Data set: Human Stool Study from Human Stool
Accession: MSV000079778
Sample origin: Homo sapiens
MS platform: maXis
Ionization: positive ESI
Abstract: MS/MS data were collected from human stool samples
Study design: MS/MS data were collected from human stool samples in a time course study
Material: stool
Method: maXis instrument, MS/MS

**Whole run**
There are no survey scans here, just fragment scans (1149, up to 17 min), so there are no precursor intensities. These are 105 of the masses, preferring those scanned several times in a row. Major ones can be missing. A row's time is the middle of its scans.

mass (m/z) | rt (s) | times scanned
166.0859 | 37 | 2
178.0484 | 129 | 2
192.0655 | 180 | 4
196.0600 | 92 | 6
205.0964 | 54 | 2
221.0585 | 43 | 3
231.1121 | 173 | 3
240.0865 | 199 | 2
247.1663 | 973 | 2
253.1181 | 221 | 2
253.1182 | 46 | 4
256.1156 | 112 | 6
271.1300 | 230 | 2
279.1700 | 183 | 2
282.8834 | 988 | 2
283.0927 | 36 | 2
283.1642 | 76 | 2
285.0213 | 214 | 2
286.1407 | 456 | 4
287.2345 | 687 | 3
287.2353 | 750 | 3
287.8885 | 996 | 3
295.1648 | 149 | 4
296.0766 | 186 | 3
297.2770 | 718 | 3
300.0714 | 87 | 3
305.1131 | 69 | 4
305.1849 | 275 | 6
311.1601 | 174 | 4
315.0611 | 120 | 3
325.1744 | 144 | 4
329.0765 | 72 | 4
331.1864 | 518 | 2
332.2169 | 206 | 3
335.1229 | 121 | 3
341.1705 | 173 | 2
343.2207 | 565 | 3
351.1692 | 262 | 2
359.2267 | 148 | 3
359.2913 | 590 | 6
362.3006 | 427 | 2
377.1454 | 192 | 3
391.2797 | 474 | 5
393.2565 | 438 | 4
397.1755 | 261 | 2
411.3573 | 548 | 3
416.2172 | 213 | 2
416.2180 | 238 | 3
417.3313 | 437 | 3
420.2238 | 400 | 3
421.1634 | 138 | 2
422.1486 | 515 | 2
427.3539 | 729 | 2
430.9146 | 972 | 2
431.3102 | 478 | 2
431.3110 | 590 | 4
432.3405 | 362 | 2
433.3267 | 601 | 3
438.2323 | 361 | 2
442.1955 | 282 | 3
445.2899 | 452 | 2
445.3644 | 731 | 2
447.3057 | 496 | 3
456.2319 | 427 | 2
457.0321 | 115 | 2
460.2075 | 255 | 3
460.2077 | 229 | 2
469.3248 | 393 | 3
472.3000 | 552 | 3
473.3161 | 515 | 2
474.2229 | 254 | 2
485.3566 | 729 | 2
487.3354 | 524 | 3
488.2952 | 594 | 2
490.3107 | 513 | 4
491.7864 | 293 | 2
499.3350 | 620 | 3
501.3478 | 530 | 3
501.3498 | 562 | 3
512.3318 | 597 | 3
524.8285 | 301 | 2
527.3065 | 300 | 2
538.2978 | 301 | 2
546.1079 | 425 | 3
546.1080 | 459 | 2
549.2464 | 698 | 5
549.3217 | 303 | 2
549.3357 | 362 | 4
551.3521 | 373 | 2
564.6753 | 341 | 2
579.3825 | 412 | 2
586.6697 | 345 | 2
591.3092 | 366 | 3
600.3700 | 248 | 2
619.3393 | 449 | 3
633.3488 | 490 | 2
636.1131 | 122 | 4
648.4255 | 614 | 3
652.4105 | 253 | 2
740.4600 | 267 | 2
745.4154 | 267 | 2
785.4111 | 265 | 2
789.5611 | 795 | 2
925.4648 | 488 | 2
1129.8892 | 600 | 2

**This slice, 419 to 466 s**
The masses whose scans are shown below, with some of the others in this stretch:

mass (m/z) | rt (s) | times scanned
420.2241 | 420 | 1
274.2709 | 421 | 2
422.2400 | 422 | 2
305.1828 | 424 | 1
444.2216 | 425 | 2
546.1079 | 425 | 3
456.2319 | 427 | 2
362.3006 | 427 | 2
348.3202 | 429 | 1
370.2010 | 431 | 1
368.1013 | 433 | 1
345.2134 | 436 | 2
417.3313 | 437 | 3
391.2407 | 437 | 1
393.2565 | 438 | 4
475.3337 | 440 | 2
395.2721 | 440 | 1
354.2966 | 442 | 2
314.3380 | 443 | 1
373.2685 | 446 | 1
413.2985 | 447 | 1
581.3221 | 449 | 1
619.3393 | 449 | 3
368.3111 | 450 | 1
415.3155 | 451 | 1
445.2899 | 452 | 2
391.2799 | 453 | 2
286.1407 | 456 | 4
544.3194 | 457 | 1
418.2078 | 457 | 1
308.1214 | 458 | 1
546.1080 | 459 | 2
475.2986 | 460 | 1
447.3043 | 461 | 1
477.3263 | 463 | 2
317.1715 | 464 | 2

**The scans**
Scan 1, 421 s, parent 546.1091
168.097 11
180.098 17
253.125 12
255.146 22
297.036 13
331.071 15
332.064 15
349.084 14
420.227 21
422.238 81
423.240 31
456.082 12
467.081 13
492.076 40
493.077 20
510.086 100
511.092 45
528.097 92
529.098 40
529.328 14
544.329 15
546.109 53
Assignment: Neutral losses: H2O to 528.097, 2 H2O to 510.086, 3 H2O to 492.076. No formula scored well. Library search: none.

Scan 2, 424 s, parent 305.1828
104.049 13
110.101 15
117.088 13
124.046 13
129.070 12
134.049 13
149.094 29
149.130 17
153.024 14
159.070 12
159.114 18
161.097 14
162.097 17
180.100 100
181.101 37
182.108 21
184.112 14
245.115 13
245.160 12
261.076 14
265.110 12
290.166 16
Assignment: Neutral losses: C2H4O2 to 245.160. No formula scored well. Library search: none.

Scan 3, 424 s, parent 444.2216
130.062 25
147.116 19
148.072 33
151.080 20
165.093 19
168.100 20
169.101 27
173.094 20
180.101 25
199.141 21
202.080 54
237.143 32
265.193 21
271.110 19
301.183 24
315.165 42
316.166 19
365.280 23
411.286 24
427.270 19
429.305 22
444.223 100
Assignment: Tentative composition C25H31N3NaO3+. Another ion of the same compound would help confirm this. Estimated probability 0.68.
Annotated peaks:
m/z 165.093 C10H13O2+
m/z 169.101 C13H13+
m/z 199.141 C8H20N2NaO2+
m/z 315.165 C16H24N2NaO3+
m/z 444.223 precursor

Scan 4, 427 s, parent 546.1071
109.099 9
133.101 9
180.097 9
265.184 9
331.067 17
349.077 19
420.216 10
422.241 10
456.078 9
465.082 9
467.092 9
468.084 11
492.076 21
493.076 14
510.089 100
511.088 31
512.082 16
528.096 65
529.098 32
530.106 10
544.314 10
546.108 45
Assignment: Neutral losses: H2O to 528.096, 2 H2O to 510.089, 3 H2O to 492.076. Formula candidates: C25H24NO11S+ 0.54. Assuming C25H24NO11S+: fragment formulas: 528.096 C25H22NO10S+, 510.089 C25H20NO9S+, 493.076 C22H21O11S+, 492.076 C25H18NO8S+, 467.092 C24H19O10+, 456.078 C22H18NO8S+, 133.101 C10H13+. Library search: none.

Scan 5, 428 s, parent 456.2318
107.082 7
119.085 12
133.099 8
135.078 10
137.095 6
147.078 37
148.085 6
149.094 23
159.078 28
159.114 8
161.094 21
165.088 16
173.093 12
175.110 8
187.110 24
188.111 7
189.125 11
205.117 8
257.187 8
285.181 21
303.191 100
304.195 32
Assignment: Formula candidates: C25H34N3O3S+ 0.18. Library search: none.

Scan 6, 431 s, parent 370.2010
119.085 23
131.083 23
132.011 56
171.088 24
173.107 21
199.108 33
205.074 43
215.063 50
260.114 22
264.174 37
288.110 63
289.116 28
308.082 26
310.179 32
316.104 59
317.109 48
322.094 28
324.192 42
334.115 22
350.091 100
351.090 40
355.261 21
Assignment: Tentative composition C19H32NO4S+. A better scan would help confirm this. Some main peaks are unassigned, so the spectrum may be mixed.

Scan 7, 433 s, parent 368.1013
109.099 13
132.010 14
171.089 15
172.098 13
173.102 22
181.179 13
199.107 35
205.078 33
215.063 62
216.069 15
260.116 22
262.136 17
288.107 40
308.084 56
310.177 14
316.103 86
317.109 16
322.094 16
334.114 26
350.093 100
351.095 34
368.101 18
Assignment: Neutral losses: H2O to 350.093, H2S to 334.114, CH2O2 to 322.094. No formula scored well. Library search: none.

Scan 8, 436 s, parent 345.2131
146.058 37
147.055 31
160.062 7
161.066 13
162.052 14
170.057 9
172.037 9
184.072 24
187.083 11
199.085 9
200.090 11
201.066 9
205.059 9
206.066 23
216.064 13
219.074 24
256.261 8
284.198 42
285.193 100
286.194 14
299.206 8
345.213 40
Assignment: Likely formula C20H28N2O3 ([M+H]+, ion C20H29N2O3+). Estimated probability 0.84.
Annotated peaks:
m/z 146.058 C9H8NO+
m/z 147.055 C8H7N2O+
m/z 199.085 C12H11N2O+
m/z 201.066 C11H9N2O2+
m/z 205.059 C10H9N2O3+
m/z 216.064 C12H10NO3+
m/z 284.198 C19H26NO+ (CH3NO2 lost)
m/z 285.193 C18H25N2O+ (C2H4O2 lost)

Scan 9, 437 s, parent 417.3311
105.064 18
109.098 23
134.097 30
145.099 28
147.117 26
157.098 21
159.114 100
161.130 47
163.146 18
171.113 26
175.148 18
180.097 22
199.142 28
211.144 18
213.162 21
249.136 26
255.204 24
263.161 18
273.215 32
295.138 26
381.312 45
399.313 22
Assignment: Neutral losses: 2 H2O to 381.312. By mass alone: 105.064 C3H9N2O2+. Formula candidates: C22H45N2O5+ 0.26. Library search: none.

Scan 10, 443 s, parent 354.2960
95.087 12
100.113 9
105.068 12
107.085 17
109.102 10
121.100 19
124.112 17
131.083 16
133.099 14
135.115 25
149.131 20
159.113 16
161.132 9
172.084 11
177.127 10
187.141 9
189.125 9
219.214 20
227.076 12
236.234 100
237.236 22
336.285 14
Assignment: Neutral losses: H2O to 336.285. By mass alone: 109.102 C8H13+, 100.113 C6H14N+, 95.087 C7H11+. No formula scored well. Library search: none.

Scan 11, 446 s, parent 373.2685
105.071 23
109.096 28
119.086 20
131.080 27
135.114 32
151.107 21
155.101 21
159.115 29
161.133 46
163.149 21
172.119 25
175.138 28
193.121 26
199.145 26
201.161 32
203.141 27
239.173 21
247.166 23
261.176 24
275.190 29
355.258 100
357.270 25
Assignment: Neutral losses: H2O to 355.258. Formula candidates: C19H37N2O5+ 0.86. The first would be C19H36N2O5 as [M+H]+. Assuming C19H37N2O5+: fragment formulas: 355.258 C19H35N2O4+, 247.166 C11H23N2O4+, 239.173 C13H23N2O2+, 199.145 C10H19N2O2+, 193.121 C12H17O2+, 163.149 C12H19+, 161.133 C12H17+, 159.115 C7H15N2O2+, 151.107 C5H15N2O3+, 135.114 C5H15N2O2+, 131.080 C5H11N2O2+, 119.086 C9H11+, 105.071 C8H9+. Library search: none.

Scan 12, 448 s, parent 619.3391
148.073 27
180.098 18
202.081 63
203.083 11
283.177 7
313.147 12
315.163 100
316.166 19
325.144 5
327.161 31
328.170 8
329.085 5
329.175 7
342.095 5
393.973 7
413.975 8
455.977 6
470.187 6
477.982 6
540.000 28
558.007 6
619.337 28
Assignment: Tentatively Stercobilinogen, CCC1C(=O)NC(Cc2[nH]c(Cc3[nH]c(CC4NC(=O)C(C)C4CC)c(C)c3CCC(=O)O)c(CCC(=O)O)c2C)C1C (C33H48N4O6, [M+Na]+). A better scan would help confirm this. Estimated probability 0.67.
Structure candidates for C33H48N4O6 [M+Na]+, most likely first:
Stercobilinogen, CCC1C(=O)NC(Cc2[nH]c(Cc3[nH]c(CC4NC(=O)C(C)C4CC)c(C)c3CCC(=O)O)c(CCC(=O)O)c2C)C1C 0.67
none of these 0.33

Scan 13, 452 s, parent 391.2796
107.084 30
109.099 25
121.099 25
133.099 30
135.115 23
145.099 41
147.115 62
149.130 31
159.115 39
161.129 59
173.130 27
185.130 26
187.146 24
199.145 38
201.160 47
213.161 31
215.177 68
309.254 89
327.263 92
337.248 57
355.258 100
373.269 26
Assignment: Tentative composition C24H39O4+. A better scan would help confirm this. Some main peaks are unassigned, so the spectrum may be mixed.

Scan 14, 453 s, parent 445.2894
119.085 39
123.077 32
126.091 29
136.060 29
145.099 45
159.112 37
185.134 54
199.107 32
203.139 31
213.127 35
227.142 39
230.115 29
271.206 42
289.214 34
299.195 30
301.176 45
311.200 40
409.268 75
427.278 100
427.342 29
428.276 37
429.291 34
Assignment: Neutral losses: H2O to 427.278, 2 H2O to 409.268. Formula candidates: C22H41N2O7+ 0.52. The first would be C22H40N2O7 as [M+H]+. Assuming C22H41N2O7+: assigned product ions: 427.278 C22H39N2O6+, 409.268 C22H37N2O5+, 301.176 C14H25N2O5+, 299.195 C15H27N2O4+, 271.206 C19H27O+, 227.142 C16H19O+, 213.127 C15H17O+, 203.139 C9H19N2O3+, 199.107 C9H15N2O3+, 185.134 C14H17+, 159.112 C7H15N2O2+, 145.099 C6H13N2O2+, 136.060 C4H10NO4+, 126.091 C7H12NO+, 123.077 C3H11N2O3+, 119.085 C9H11+. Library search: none.

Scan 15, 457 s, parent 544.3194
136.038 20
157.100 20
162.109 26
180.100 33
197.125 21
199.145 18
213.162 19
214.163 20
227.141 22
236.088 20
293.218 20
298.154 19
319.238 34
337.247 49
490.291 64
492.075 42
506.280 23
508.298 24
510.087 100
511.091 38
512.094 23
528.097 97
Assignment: Neutral losses: 2 H2O to 508.298, 3 H2O to 490.291. No formula scored well. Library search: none.

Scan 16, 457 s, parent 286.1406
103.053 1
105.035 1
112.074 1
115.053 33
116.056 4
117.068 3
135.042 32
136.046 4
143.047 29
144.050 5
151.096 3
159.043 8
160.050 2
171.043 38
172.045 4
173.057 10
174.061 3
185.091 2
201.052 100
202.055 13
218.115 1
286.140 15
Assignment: The ion is C17H20NO3+. A better scan would help confirm this. Estimated probability 0.91.
Annotated peaks:
m/z 115.053 C9H7+
m/z 135.042 C8H7O2+
m/z 159.043 C10H7O2+
m/z 171.043 C11H7O2+
m/z 201.052 C12H9O3+ (C5H11N lost)

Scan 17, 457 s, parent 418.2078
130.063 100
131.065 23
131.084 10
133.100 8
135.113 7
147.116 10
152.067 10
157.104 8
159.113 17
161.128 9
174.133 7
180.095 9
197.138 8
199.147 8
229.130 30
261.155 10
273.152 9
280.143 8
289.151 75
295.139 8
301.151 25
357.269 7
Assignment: Tentative composition C25H28N3O3+. A better scan would help confirm this. Some main peaks are unassigned, so the spectrum may be mixed.

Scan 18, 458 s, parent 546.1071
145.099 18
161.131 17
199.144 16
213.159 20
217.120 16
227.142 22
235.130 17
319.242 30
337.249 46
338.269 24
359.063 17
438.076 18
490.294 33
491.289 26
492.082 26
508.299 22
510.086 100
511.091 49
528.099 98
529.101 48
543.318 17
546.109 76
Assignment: Neutral losses: H2O to 528.099, 2 H2O to 510.086. No formula scored well. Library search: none.

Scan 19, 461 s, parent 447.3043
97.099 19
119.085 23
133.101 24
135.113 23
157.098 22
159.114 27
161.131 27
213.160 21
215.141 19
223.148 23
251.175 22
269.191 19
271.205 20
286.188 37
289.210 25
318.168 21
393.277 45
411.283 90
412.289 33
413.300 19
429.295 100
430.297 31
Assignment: Neutral losses: H2O to 429.295, 2 H2O to 411.283. Formula candidates: C22H43N2O7+ 0.60. The first would be C22H42N2O7 as [M+H]+. Assuming C22H43N2O7+: fragment formulas: 429.295 C22H41N2O6+, 411.283 C22H39N2O5+, 393.277 C22H37N2O4+, 289.210 C14H29N2O4+, 269.191 C19H25O+, 223.148 C17H19+, 213.160 C11H21N2O2+, 161.131 C12H17+, 159.114 C7H15N2O2+, 157.098 C7H13N2O2+, 135.113 C5H15N2O2+, 133.101 C10H13+, 119.085 C9H11+. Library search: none.

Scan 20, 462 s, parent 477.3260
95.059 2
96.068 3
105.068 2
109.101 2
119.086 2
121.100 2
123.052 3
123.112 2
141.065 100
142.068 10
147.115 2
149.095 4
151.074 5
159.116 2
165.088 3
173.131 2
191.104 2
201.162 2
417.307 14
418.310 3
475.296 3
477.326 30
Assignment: Tentative composition C27H45N2O5+. A better scan would help confirm this. Estimated probability 0.70.
Annotated peaks:
m/z 141.065 C6H9N2O2+
m/z 151.074 C9H11O2+
m/z 417.307 C25H41N2O3+ (C2H4O2 lost)

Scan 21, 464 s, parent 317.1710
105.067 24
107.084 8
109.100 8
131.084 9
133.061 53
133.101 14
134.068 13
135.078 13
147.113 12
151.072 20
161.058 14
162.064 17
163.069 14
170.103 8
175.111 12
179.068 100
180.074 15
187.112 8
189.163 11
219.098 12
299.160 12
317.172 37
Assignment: Tentative composition C19H25O4+. A better scan would help confirm this. Some main peaks are unassigned, so the spectrum may be mixed.

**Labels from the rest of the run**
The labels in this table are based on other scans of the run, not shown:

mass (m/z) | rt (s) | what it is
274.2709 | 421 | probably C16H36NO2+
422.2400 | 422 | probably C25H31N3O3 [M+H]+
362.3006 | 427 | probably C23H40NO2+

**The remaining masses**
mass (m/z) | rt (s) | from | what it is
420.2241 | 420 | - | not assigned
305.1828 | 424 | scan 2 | not assigned
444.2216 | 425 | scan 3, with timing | probably [M+Na]+ of the molecule that gives 422.2400 (C25H31N3O3)
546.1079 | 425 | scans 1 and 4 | not assigned
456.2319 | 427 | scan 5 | not assigned
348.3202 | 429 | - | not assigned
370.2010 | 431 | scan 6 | tentatively C19H32NO4S+ (the spectrum may be mixed)
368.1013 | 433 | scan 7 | not assigned
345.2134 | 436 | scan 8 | probably C20H28N2O3 [M+H]+
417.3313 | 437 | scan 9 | not assigned
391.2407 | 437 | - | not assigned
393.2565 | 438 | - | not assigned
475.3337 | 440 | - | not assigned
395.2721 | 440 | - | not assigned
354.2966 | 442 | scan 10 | not assigned
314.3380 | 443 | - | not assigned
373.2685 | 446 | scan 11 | not assigned
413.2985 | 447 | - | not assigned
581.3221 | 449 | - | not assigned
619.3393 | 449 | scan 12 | tentatively Stercobilinogen, C33H48N4O6 [M+Na]+
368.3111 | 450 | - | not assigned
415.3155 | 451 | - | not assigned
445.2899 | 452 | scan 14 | not assigned
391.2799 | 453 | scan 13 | tentatively C24H39O4+ (the spectrum may be mixed)
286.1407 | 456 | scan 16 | probably C17H20NO3+
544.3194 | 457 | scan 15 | not assigned
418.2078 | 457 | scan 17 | tentatively C25H28N3O3+ (the spectrum may be mixed)
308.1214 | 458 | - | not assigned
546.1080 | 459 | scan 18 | not assigned
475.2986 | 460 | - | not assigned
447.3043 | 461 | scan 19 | not assigned
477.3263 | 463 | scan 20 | tentatively C27H45N2O5+
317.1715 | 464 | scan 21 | tentatively C19H25O4+ (the spectrum may be mixed)

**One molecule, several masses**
- At 422 s, 2 masses probably come from one molecule, C25H31N3O3: 422.2400 [M+H]+ and 444.2216 [M+Na]+.